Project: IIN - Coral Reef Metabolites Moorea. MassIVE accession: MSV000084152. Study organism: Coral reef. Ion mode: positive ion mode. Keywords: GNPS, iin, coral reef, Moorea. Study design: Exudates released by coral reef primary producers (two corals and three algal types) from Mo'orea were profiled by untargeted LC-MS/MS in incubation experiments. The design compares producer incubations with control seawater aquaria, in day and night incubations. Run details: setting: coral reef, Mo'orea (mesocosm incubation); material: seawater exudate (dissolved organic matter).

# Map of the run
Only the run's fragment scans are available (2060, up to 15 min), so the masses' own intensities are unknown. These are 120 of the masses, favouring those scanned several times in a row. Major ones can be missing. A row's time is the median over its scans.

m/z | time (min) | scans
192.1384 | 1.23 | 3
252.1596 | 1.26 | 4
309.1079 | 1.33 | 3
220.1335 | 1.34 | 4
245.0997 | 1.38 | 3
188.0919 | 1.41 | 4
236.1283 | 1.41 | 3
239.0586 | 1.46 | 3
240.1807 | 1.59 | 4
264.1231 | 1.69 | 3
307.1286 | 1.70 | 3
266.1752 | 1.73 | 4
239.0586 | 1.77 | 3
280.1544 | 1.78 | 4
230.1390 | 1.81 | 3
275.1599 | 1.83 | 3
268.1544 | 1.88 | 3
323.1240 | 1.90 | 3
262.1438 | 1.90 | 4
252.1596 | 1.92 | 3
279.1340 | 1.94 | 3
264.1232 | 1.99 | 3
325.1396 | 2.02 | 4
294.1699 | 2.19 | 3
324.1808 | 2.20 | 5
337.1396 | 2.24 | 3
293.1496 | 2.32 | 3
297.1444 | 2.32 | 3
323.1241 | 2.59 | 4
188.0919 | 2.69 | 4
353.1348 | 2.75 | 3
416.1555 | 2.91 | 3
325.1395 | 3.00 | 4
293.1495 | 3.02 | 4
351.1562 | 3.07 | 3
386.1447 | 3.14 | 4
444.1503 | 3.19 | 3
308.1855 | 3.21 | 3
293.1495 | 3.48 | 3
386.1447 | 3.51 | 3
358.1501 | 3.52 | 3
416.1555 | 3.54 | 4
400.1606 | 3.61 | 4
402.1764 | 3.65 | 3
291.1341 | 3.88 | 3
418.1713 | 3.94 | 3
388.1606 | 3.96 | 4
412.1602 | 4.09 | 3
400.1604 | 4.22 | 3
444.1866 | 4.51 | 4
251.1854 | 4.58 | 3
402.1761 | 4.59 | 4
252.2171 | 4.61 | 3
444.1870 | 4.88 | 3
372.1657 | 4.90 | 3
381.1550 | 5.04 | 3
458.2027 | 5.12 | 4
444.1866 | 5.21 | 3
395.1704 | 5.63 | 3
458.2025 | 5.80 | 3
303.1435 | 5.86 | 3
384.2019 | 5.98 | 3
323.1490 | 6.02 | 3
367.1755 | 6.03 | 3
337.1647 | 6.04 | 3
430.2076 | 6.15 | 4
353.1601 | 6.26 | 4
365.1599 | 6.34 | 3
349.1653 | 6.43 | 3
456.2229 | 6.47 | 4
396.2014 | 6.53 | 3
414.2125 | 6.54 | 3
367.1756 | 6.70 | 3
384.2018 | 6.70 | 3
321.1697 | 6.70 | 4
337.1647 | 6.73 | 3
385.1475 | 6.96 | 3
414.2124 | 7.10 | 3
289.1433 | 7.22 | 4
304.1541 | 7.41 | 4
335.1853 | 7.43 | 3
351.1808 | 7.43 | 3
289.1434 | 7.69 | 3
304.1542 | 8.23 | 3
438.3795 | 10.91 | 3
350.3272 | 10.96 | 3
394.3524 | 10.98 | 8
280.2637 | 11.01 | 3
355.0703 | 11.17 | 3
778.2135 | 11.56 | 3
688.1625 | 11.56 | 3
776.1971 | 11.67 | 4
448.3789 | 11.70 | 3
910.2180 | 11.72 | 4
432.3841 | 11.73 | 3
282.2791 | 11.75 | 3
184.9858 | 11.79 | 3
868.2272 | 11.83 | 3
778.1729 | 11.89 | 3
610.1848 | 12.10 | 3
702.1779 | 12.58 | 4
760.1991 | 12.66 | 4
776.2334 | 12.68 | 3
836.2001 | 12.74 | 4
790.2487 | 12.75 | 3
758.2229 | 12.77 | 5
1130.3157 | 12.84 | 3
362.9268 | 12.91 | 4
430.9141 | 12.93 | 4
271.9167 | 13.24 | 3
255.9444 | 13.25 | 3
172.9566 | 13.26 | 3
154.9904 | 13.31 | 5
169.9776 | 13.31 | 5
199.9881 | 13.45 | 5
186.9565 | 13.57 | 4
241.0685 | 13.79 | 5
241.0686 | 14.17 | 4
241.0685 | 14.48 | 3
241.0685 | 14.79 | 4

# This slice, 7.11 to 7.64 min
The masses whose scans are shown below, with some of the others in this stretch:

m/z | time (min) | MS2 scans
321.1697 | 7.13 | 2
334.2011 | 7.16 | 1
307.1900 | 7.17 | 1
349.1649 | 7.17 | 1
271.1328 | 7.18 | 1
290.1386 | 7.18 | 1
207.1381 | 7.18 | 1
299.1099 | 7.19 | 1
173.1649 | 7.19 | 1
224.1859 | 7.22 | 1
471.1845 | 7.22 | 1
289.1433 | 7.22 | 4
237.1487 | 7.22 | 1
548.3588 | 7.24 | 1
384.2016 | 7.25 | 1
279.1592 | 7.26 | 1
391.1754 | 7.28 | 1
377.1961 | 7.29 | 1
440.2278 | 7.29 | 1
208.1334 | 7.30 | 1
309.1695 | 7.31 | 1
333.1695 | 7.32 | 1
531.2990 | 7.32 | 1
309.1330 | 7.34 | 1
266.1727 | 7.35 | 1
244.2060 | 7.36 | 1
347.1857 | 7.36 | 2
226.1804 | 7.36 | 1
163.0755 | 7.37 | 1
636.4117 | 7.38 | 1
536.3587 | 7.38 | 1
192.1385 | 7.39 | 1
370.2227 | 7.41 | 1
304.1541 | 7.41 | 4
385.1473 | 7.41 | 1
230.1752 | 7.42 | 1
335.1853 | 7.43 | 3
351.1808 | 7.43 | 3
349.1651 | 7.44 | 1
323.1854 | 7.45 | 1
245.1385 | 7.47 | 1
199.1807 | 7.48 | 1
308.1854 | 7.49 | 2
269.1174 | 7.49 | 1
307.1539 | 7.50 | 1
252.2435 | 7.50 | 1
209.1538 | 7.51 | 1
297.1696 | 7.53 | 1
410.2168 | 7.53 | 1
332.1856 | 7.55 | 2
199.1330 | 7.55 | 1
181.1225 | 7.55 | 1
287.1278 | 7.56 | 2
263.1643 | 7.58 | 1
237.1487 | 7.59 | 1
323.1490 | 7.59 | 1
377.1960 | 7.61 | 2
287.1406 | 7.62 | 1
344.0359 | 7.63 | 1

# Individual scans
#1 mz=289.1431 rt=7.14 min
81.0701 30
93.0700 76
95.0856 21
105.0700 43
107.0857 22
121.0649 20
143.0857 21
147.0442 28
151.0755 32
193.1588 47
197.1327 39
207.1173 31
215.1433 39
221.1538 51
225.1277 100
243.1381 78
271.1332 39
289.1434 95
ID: Composition C17H21O4+; not identified further.
Fragment ions: 81.0701: C6H9+; 93.0700: C7H9+; 95.0856: C7H11+; 105.0700: C8H9+; 107.0857: C8H11+; 121.0649: C8H9O+; 143.0857: C11H11+; 147.0442: C9H7O2+; 151.0755: C9H11O2+; 197.1327: C15H17+ (loss of C2H4O4); 207.1173: C16H15+; 215.1433: C15H19O+ (loss of C2H2O3); 225.1277: C16H17O+ (loss of CH2O2 + H2O); 243.1381: C16H19O2+ (loss of CH2O2); 271.1332: C17H19O3+ (loss of H2O); 289.1434: C17H21O4+ precursor

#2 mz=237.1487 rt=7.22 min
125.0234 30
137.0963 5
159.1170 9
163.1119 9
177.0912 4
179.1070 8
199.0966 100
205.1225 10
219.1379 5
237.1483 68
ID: Likely formula C14H20O3 ([M+H]+, ion C14H21O3+). Some main peaks are unassigned, so the spectrum may be mixed.

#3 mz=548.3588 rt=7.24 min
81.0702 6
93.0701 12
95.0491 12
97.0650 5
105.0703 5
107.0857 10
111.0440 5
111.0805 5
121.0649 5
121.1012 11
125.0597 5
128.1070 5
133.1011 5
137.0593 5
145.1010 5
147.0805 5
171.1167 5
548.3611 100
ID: Ion formula probably C31H50NO7+.
Fragment ions: 81.0702: C6H9+; 93.0701: C7H9+; 95.0491: C6H7O+; 97.0650: C6H9O+; 105.0703: C8H9+; 107.0857: C8H11+; 111.0440: C6H7O2+; 111.0805: C7H11O+; 121.0649: C8H9O+; 121.1012: C9H13+; 125.0597: C7H9O2+; 128.1070: C7H14NO+; 133.1011: C10H13+; 137.0593: C8H9O2+; 145.1010: C11H13+; 147.0805: C10H11O+; 171.1167: C13H15+; 548.3611: C31H50NO7+ precursor

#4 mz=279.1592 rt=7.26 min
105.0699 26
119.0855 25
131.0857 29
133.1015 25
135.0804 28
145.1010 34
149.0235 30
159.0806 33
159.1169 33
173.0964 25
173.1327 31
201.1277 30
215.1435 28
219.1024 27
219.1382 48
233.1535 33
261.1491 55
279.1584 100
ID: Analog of parthenolide (C=C1C(=O)OC2C1CCC(C)=CCCC1(C)OC21); mass difference +30.0106, +CH2O. Likely C16H22O4, observed as [M+H]+. The formula is firmer than the structure.
Fragment ions: 105.0699: C8H9+; 119.0855: C9H11+; 131.0857: C10H11+; 133.1015: C10H13+; 135.0804: C9H11O+; 145.1010: C11H13+; 159.0806: C11H11O+; 159.1169: C12H15+; 173.0964: C12H13O+; 201.1277: C14H17O+ (loss of C2H6O3); 215.1435: C15H19O+ (loss of CH2O2 + H2O); 219.1024: C13H15O3+ (loss of C3H8O); 219.1382: C14H19O2+ (loss of C2H4O2); 233.1535: C15H21O2+ (loss of CH2O2); 261.1491: C16H21O3+ (loss of H2O); 279.1584: C16H23O4+ precursor

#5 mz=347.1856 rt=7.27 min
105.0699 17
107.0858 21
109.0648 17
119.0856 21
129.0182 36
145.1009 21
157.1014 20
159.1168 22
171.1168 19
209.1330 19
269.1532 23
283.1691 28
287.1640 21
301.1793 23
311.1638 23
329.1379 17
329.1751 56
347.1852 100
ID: Composition C20H27O5+; not identified further.
Fragment ions: 105.0699: C8H9+; 107.0858: C8H11+; 109.0648: C7H9O+; 119.0856: C9H11+; 129.0182: C5H5O4+; 145.1009: C11H13+; 157.1014: C12H13+; 159.1168: C12H15+; 171.1168: C13H15+; 209.1330: C16H17+; 269.1532: C18H21O2+ (loss of C2H6O3); 283.1691: C19H23O2+ (loss of CH2O2 + H2O); 287.1640: C18H23O3+ (loss of C2H4O2); 301.1793: C19H25O3+ (loss of CH2O2); 311.1638: C20H23O3+ (loss of 2 H2O); 329.1751: C20H25O4+ (loss of H2O); 347.1852: C20H27O5+ precursor

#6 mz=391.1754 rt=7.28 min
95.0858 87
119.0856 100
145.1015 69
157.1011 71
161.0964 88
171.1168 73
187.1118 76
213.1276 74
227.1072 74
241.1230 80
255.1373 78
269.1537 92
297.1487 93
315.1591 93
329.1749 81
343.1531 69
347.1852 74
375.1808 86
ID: Composition C21H27O7+; not identified further.
Fragment ions: 95.0858: C7H11+; 119.0856: C9H11+; 145.1015: C11H13+; 157.1011: C12H13+; 161.0964: C11H13O+; 171.1168: C13H15+; 187.1118: C13H15O+; 213.1276: C15H17O+; 227.1072: C15H15O2+; 241.1230: C16H17O2+; 255.1373: C17H19O2+; 269.1537: C18H21O2+; 297.1487: C19H21O3+ (loss of C2H6O4); 315.1591: C19H23O4+ (loss of C2H4O3); 329.1749: C20H25O4+ (loss of CH2O3); 343.1531: C20H23O5+ (loss of CH4O2); 347.1852: C20H27O5+ (loss of CO2)

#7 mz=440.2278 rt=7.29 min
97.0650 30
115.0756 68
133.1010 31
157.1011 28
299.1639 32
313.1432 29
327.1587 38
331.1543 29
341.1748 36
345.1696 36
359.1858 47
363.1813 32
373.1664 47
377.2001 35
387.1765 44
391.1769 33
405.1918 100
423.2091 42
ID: Likely formula C22H30O8 ([M+NH4]+, ion C22H34NO8+).
Fragment ions: 97.0650: C6H9O+; 115.0756: C6H11O2+; 133.1010: C10H13+; 157.1011: C12H13+; 299.1639: C19H23O3+; 313.1432: C19H21O4+; 327.1587: C20H23O4+; 331.1543: C19H23O5+; 341.1748: C21H25O4+; 345.1696: C20H25O5+; 359.1858: C21H27O5+; 363.1813: C20H27O6+ (loss of C2H7NO2); 405.1918: C22H29O7+ (loss of H2O + NH3)

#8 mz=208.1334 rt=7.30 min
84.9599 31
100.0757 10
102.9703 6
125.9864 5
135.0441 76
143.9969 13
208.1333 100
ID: Composition C12H18NO2+; not identified further. Class: Benzene and substituted derivatives.
Fragment ions: 100.0757: C5H10NO+; 135.0441: C8H7O2+ (loss of C4H11N); 208.1333: C12H18NO2+ precursor

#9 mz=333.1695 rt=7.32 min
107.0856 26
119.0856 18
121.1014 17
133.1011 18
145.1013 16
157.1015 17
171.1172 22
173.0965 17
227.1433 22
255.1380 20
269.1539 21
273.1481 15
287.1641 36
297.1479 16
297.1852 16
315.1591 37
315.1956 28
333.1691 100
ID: Composition C19H25O5+; not identified further.
Fragment ions: 107.0856: C8H11+; 119.0856: C9H11+; 121.1014: C9H13+; 133.1011: C10H13+; 145.1013: C11H13+; 157.1015: C12H13+; 171.1172: C13H15+; 173.0965: C12H13O+; 227.1433: C16H19O+; 255.1380: C17H19O2+ (loss of C2H6O3); 269.1539: C18H21O2+ (loss of CH2O2 + H2O); 273.1481: C17H21O3+ (loss of C2H4O2); 287.1641: C18H23O3+ (loss of CH2O2); 297.1479: C19H21O3+ (loss of 2 H2O); 315.1591: C19H23O4+ (loss of H2O); 333.1691: C19H25O5+ precursor

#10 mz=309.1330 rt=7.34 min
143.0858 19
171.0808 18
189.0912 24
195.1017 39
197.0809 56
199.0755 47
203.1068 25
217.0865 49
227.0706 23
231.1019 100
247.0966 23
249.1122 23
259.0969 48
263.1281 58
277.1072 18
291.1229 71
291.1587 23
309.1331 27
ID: Likely formula C16H20O6 ([M+H]+, ion C16H21O6+).
Fragment ions: 143.0858: C11H11+; 171.0808: C12H11O+; 189.0912: C12H13O2+; 195.1017: C11H15O3+; 197.0809: C10H13O4+; 199.0755: C13H11O2+; 203.1068: C13H15O2+; 217.0865: C13H13O3+ (loss of C3H8O3); 227.0706: C14H11O3+; 231.1019: C14H15O3+ (loss of C2H6O3); 247.0966: C14H15O4+ (loss of C2H6O2); 249.1122: C14H17O4+ (loss of C2H4O2); 259.0969: C15H15O4+; 263.1281: C15H19O4+ (loss of CH2O2); 277.1072: C15H17O5+ (loss of CH4O); 291.1229: C16H19O5+ (loss of H2O); 309.1331: C16H21O6+ precursor

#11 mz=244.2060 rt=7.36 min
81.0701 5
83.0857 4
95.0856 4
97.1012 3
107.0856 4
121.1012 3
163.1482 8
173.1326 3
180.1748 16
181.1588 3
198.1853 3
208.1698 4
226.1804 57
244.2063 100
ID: Fragments with one fitting formula: 163.1482 C12H19+, 121.1012 C9H13+, 107.0856 C8H11+, 95.0856 C7H11+, 83.0857 C6H11+, 81.0701 C6H9+. Formula: undetermined. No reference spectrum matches.

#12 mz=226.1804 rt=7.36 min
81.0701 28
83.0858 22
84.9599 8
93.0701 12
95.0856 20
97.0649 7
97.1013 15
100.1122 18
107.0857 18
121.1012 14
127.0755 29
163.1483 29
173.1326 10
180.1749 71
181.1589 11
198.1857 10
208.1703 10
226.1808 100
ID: Composition C13H24NO2+; not identified further.
Fragment ions: 81.0701: C6H9+; 83.0858: C6H11+; 93.0701: C7H9+; 95.0856: C7H11+; 97.0649: C6H9O+; 97.1013: C7H13+; 100.1122: C6H14N+; 107.0857: C8H11+; 121.1012: C9H13+; 127.0755: C7H11O2+ (loss of C6H13N); 163.1483: C12H19+ (loss of CH5NO2); 173.1326: C13H17+ (loss of 2 H2O + NH3); 180.1749: C12H22N+ (loss of CH2O2); 181.1589: C12H21O+ (loss of CH3NO); 198.1857: C12H24NO+ (loss of CO); 208.1703: C13H22NO+ (loss of H2O); 226.1808: C13H24NO2+ precursor

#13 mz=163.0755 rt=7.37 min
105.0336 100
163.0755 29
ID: Composition C10H11O2+; not identified further. A better scan would help confirm this.
Fragment ions: 105.0336: C7H5O+ (loss of C3H6O); 163.0755: C10H11O2+ precursor

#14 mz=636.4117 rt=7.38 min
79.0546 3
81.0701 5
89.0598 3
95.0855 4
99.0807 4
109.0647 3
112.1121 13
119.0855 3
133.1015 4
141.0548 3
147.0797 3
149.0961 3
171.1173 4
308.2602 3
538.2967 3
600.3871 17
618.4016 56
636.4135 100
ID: Ion formula probably C35H58NO9+.
Fragment ions: 79.0546: C6H7+; 81.0701: C6H9+; 95.0855: C7H11+; 99.0807: C6H11O+; 109.0647: C7H9O+; 112.1121: C7H14N+; 119.0855: C9H11+; 133.1015: C10H13+; 141.0548: C7H9O3+; 147.0797: C10H11O+; 149.0961: C10H13O+; 171.1173: C13H15+; 618.4016: C35H56NO8+ (loss of H2O); 636.4135: C35H58NO9+ precursor

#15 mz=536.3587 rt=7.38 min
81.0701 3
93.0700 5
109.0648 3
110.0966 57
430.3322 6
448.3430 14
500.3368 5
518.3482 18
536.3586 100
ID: Composition C30H50NO7+; not identified further.
Fragment ions: 81.0701: C6H9+; 93.0700: C7H9+; 109.0648: C7H9O+; 110.0966: C7H12N+; 430.3322: C27H44NO3+; 448.3430: C27H46NO4+ (loss of C3H4O3); 500.3368: C30H46NO5+ (loss of 2 H2O); 518.3482: C30H48NO6+ (loss of H2O); 536.3586: C30H50NO7+ precursor

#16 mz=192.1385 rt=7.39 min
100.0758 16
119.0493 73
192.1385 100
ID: [M+H]+ of C12H17NO; best candidate, uncertain: DEET, CCN(CC)C(=O)c1cccc(C)c1. Class: Benzene and substituted derivatives.
Fragment ions: 100.0758: C5H10NO+ (loss of C7H8); 119.0493: C8H7O+ (loss of C4H11N); 192.1385: C12H18NO+ precursor
Structure candidates for C12H17NO [M+H]+, most likely first: DEET, CCN(CC)C(=O)c1cccc(C)c1 0.68; something else 0.32

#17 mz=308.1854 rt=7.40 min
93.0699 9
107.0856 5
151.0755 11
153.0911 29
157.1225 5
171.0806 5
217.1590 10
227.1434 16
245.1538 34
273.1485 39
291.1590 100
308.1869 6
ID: Likely formula C17H22O4 ([M+NH4]+, ion C17H26NO4+).
Fragment ions: 93.0699: C7H9+; 107.0856: C8H11+; 151.0755: C9H11O2+; 153.0911: C9H13O2+; 157.1225: C9H17O2+; 217.1590: C15H21O+ (loss of C2H5NO3); 227.1434: C16H19O+; 245.1538: C16H21O2+ (loss of CH5NO2); 273.1485: C17H21O3+ (loss of H2O + NH3); 291.1590: C17H23O4+ (loss of NH3); 308.1869: C17H26NO4+ precursor

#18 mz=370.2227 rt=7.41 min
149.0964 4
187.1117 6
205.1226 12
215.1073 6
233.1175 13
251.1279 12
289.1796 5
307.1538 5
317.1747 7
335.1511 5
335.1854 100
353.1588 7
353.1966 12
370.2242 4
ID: Likely formula C19H28O6 ([M+NH4]+, ion C19H32NO6+).
Fragment ions: 149.0964: C10H13O+; 187.1117: C13H15O+; 205.1226: C13H17O2+; 251.1279: C14H19O4+; 289.1796: C18H25O3+; 307.1538: C17H23O5+; 317.1747: C19H25O4+ (loss of 2 H2O + NH3); 335.1854: C19H27O5+ (loss of H2O + NH3); 353.1966: C19H29O6+ (loss of NH3); 370.2242: C19H32NO6+ precursor

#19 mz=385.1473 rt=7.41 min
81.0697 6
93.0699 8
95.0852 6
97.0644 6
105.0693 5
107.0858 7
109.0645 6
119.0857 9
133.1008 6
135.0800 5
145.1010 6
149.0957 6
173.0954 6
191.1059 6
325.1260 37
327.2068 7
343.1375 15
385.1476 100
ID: Ion formula probably C16H26NaO9+.
Fragment ions: 81.0697: C6H9+; 93.0699: C7H9+; 95.0852: C7H11+; 97.0644: C6H9O+; 105.0693: C8H9+; 107.0858: C8H11+; 109.0645: C7H9O+; 119.0857: C9H11+; 133.1008: C10H13+; 135.0800: C9H11O+; 145.1010: C11H13+; 149.0957: C10H13O+; 173.0954: C12H13O+; 191.1059: C12H15O2+; 325.1260: C14H22NaO7+ (loss of C2H4O2); 343.1375: C14H24NaO8+ (loss of C2H2O); 385.1476: C16H26NaO9+ precursor

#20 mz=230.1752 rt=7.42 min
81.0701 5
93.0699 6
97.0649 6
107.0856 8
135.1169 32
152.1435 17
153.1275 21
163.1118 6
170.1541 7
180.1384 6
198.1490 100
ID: Likely formula C12H23NO3 ([M+H]+, ion C12H24NO3+).
Fragment ions: 81.0701: C6H9+; 93.0699: C7H9+; 97.0649: C6H9O+; 107.0856: C8H11+; 135.1169: C10H15+; 152.1435: C10H18N+ (loss of C2H6O3); 153.1275: C10H17O+ (loss of C2H7NO2); 163.1118: C11H15O+; 170.1541: C10H20NO+ (loss of C2H4O2); 180.1384: C11H18NO+; 198.1490: C11H20NO2+ (loss of CH4O)

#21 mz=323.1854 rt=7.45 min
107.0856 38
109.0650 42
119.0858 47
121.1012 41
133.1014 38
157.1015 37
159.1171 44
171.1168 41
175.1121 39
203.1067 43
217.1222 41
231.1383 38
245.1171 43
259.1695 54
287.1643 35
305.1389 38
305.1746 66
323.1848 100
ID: Likely formula C18H26O5 ([M+H]+, ion C18H27O5+).
Fragment ions: 107.0856: C8H11+; 109.0650: C7H9O+; 119.0858: C9H11+; 121.1012: C9H13+; 133.1014: C10H13+; 157.1015: C12H13+; 159.1171: C12H15+; 171.1168: C13H15+; 175.1121: C12H15O+; 203.1067: C13H15O2+; 217.1222: C14H17O2+; 231.1383: C15H19O2+ (loss of C3H8O3); 245.1171: C15H17O3+; 259.1695: C17H23O2+ (loss of CH2O2 + H2O); 287.1643: C18H23O3+ (loss of 2 H2O); 305.1746: C18H25O4+ (loss of H2O); 323.1848: C18H27O5+ precursor

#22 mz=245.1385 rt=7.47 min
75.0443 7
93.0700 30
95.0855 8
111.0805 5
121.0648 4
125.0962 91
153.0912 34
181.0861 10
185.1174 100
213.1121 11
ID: Likely formula C12H20O5 ([M+H]+, ion C12H21O5+).
Fragment ions: 75.0443: C3H7O2+; 93.0700: C7H9+; 95.0855: C7H11+; 111.0805: C7H11O+; 121.0648: C8H9O+; 125.0962: C8H13O+; 153.0912: C9H13O2+ (loss of C3H8O3); 181.0861: C10H13O3+; 185.1174: C10H17O3+ (loss of C2H4O2); 213.1121: C11H17O4+ (loss of CH4O)

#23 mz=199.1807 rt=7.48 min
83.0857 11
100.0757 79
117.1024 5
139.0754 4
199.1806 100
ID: Likely formula C11H22N2O ([M+H]+, ion C11H23N2O+).
Fragment ions: 83.0857: C6H11+; 100.0757: C5H10NO+ (loss of C6H13N); 117.1024: C5H13N2O+ (loss of C6H10); 199.1806: C11H23N2O+ precursor

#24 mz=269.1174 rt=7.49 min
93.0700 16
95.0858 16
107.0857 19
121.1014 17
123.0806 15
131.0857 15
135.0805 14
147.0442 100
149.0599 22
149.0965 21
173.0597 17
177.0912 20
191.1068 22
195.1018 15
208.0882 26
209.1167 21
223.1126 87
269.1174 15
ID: Composition C17H17O3+; not identified further. A better scan would help confirm this.
Fragment ions: 93.0700: C7H9+; 95.0858: C7H11+; 107.0857: C8H11+; 121.1014: C9H13+; 123.0806: C8H11O+; 131.0857: C10H11+; 135.0805: C9H11O+; 147.0442: C9H7O2+; 149.0599: C9H9O2+; 149.0965: C10H13O+; 173.0597: C11H9O2+ (loss of C6H8O); 177.0912: C11H13O2+ (loss of C6H4O); 208.0882: C15H12O+•; 223.1126: C16H15O+ (loss of CH2O2); 269.1174: C17H17O3+ precursor

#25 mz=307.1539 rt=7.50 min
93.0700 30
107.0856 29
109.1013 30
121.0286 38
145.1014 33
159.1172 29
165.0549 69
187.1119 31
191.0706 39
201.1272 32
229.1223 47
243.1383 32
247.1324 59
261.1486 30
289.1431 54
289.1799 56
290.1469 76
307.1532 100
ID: Ion formula probably C17H23O5+.
Fragment ions: 93.0700: C7H9+; 107.0856: C8H11+; 109.1013: C8H13+; 121.0286: C7H5O2+; 145.1014: C11H13+; 159.1172: C12H15+; 165.0549: C9H9O3+; 187.1119: C13H15O+; 191.0706: C11H11O3+; 201.1272: C14H17O+; 229.1223: C15H17O2+ (loss of C2H6O3); 243.1383: C16H19O2+ (loss of CH2O2 + H2O); 247.1324: C15H19O3+ (loss of C2H4O2); 261.1486: C16H21O3+ (loss of CH2O2); 289.1431: C17H21O4+ (loss of H2O); 307.1532: C17H23O5+ precursor

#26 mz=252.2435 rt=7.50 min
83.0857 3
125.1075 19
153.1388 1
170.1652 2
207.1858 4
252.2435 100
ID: [M+H]+ of C15H29N3; best candidate, uncertain: 2,3-dicyclohexyl-1,1-dimethylguanidine, CN(C)C(=NC1CCCCC1)NC1CCCCC1.
Fragment ions: 83.0857: C6H11+; 125.1075: C7H13N2+; 153.1388: C9H17N2+ (loss of C6H13N); 170.1652: C9H20N3+ (loss of C6H10); 207.1858: C13H23N2+ (loss of C2H7N); 252.2435: C15H30N3+ precursor
Structure candidates for C15H29N3 [M+H]+, most likely first: 2,3-dicyclohexyl-1,1-dimethylguanidine, CN(C)C(=NC1CCCCC1)NC1CCCCC1 0.51; something else 0.49

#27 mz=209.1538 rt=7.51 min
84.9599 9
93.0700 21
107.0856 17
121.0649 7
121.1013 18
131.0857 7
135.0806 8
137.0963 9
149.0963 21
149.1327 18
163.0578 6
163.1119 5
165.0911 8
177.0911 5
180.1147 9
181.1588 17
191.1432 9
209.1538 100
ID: Composition C13H21O2+; not identified further.
Fragment ions: 93.0700: C7H9+; 107.0856: C8H11+; 121.0649: C8H9O+ (loss of C5H12O); 121.1013: C9H13+ (loss of C4H8O2); 131.0857: C10H11+; 135.0806: C9H11O+ (loss of C4H10O); 137.0963: C9H13O+ (loss of C4H8O); 149.0963: C10H13O+ (loss of C3H8O); 149.1327: C11H17+ (loss of C2H4O2); 163.1119: C11H15O+ (loss of C2H6O); 165.0911: C10H13O2+ (loss of C3H8); 180.1147: C11H16O2+•; 181.1588: C12H21O+ (loss of CO); 191.1432: C13H19O+ (loss of H2O); 209.1538: C13H21O2+ precursor

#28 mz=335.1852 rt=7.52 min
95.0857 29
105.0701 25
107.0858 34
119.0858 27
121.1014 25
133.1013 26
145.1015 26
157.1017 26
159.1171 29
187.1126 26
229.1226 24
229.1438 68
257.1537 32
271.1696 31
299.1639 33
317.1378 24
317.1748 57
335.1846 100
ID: Composition C19H27O5+; not identified further.
Fragment ions: 95.0857: C7H11+; 105.0701: C8H9+; 107.0858: C8H11+; 119.0858: C9H11+; 121.1014: C9H13+; 133.1013: C10H13+; 145.1015: C11H13+; 157.1017: C12H13+; 159.1171: C12H15+; 187.1126: C13H15O+; 229.1226: C15H17O2+; 229.1438: C12H21O4+; 257.1537: C17H21O2+ (loss of C2H6O3); 271.1696: C18H23O2+ (loss of CH2O2 + H2O); 299.1639: C19H23O3+ (loss of 2 H2O); 317.1748: C19H25O4+ (loss of H2O); 335.1846: C19H27O5+ precursor

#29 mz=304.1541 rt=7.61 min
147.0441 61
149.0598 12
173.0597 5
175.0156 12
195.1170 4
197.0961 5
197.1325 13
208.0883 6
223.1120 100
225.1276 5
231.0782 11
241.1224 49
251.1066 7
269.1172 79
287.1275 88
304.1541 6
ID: Likely formula C17H18O4 ([M+NH4]+, ion C17H22NO4+).
Fragment ions: 147.0441: C9H7O2+; 149.0598: C9H9O2+; 173.0597: C11H9O2+; 195.1170: C15H15+; 197.0961: C14H13O+; 197.1325: C15H17+; 223.1120: C16H15O+; 225.1276: C16H17O+ (loss of CH5NO3); 241.1224: C16H17O2+ (loss of CH5NO2); 251.1066: C17H15O2+ (loss of 2 H2O + NH3); 269.1172: C17H17O3+ (loss of H2O + NH3); 287.1275: C17H19O4+ (loss of NH3); 304.1541: C17H22NO4+ precursor

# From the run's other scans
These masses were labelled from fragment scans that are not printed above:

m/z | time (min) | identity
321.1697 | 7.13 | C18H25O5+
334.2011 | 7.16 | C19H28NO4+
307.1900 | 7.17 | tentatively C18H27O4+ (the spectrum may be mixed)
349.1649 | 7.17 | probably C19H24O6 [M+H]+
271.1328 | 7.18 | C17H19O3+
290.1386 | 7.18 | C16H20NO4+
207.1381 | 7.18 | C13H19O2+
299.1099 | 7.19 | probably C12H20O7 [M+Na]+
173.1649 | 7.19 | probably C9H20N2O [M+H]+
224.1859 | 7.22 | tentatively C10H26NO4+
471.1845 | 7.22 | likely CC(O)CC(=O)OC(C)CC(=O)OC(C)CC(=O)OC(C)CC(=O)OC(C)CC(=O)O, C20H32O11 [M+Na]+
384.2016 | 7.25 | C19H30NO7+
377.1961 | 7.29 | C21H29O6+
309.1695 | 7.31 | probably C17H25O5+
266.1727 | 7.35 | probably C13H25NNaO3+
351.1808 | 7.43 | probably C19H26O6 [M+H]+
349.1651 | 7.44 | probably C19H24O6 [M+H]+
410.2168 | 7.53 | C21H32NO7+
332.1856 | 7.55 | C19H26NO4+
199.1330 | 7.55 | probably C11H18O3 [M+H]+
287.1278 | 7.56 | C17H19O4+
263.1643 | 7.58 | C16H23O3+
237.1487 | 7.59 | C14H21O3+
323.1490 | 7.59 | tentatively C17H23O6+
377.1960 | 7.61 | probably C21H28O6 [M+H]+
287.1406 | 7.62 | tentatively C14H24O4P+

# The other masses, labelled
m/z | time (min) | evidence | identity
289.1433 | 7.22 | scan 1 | C17H21O4+
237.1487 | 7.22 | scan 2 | probably C14H20O3 [M+H]+ (the spectrum may be mixed)
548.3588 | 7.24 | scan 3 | tentatively C31H50NO7+
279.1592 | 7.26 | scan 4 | probably C16H22O4 [M+H]+
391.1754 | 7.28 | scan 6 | C21H27O7+
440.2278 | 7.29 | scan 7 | probably C22H30O8 [M+NH4]+
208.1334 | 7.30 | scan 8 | C12H18NO2+
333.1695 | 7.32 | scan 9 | C19H25O5+
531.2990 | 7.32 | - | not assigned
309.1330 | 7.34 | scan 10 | probably C16H20O6 [M+H]+
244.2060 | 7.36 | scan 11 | not assigned
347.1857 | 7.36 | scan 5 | C20H27O5+
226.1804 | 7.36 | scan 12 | C13H24NO2+
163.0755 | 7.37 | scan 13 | probably C10H11O2+
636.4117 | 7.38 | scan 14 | tentatively C35H58NO9+
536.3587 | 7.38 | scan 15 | C30H50NO7+
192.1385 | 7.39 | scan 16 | tentatively DEET, C12H17NO [M+H]+
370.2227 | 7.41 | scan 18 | probably C19H28O6 [M+NH4]+
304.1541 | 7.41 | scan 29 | probably C17H18O4 [M+NH4]+
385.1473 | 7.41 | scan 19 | tentatively C16H26NaO9+
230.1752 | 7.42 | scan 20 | probably C12H23NO3 [M+H]+
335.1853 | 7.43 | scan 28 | C19H27O5+
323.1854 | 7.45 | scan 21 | probably C18H26O5 [M+H]+
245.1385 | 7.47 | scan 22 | probably C12H20O5 [M+H]+
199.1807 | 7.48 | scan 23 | probably C11H22N2O [M+H]+
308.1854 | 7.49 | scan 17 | probably C17H22O4 [M+NH4]+
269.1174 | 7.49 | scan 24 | probably C17H17O3+
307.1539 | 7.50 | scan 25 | tentatively C17H23O5+
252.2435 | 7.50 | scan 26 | tentatively 2,3-dicyclohexyl-1,1-dimethylguanidine, C15H29N3 [M+H]+, usually a lab contaminant
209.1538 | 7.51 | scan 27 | C13H21O2+
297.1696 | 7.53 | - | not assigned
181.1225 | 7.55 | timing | probably [M+H-H2O]+ of the molecule that gives 199.1330 (C11H18O3)
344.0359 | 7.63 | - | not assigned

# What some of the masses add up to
- At 7.55 min, 2 masses probably come from one molecule, C11H18O3: 199.1330 [M+H]+ and 181.1225 [M+H-H2O]+.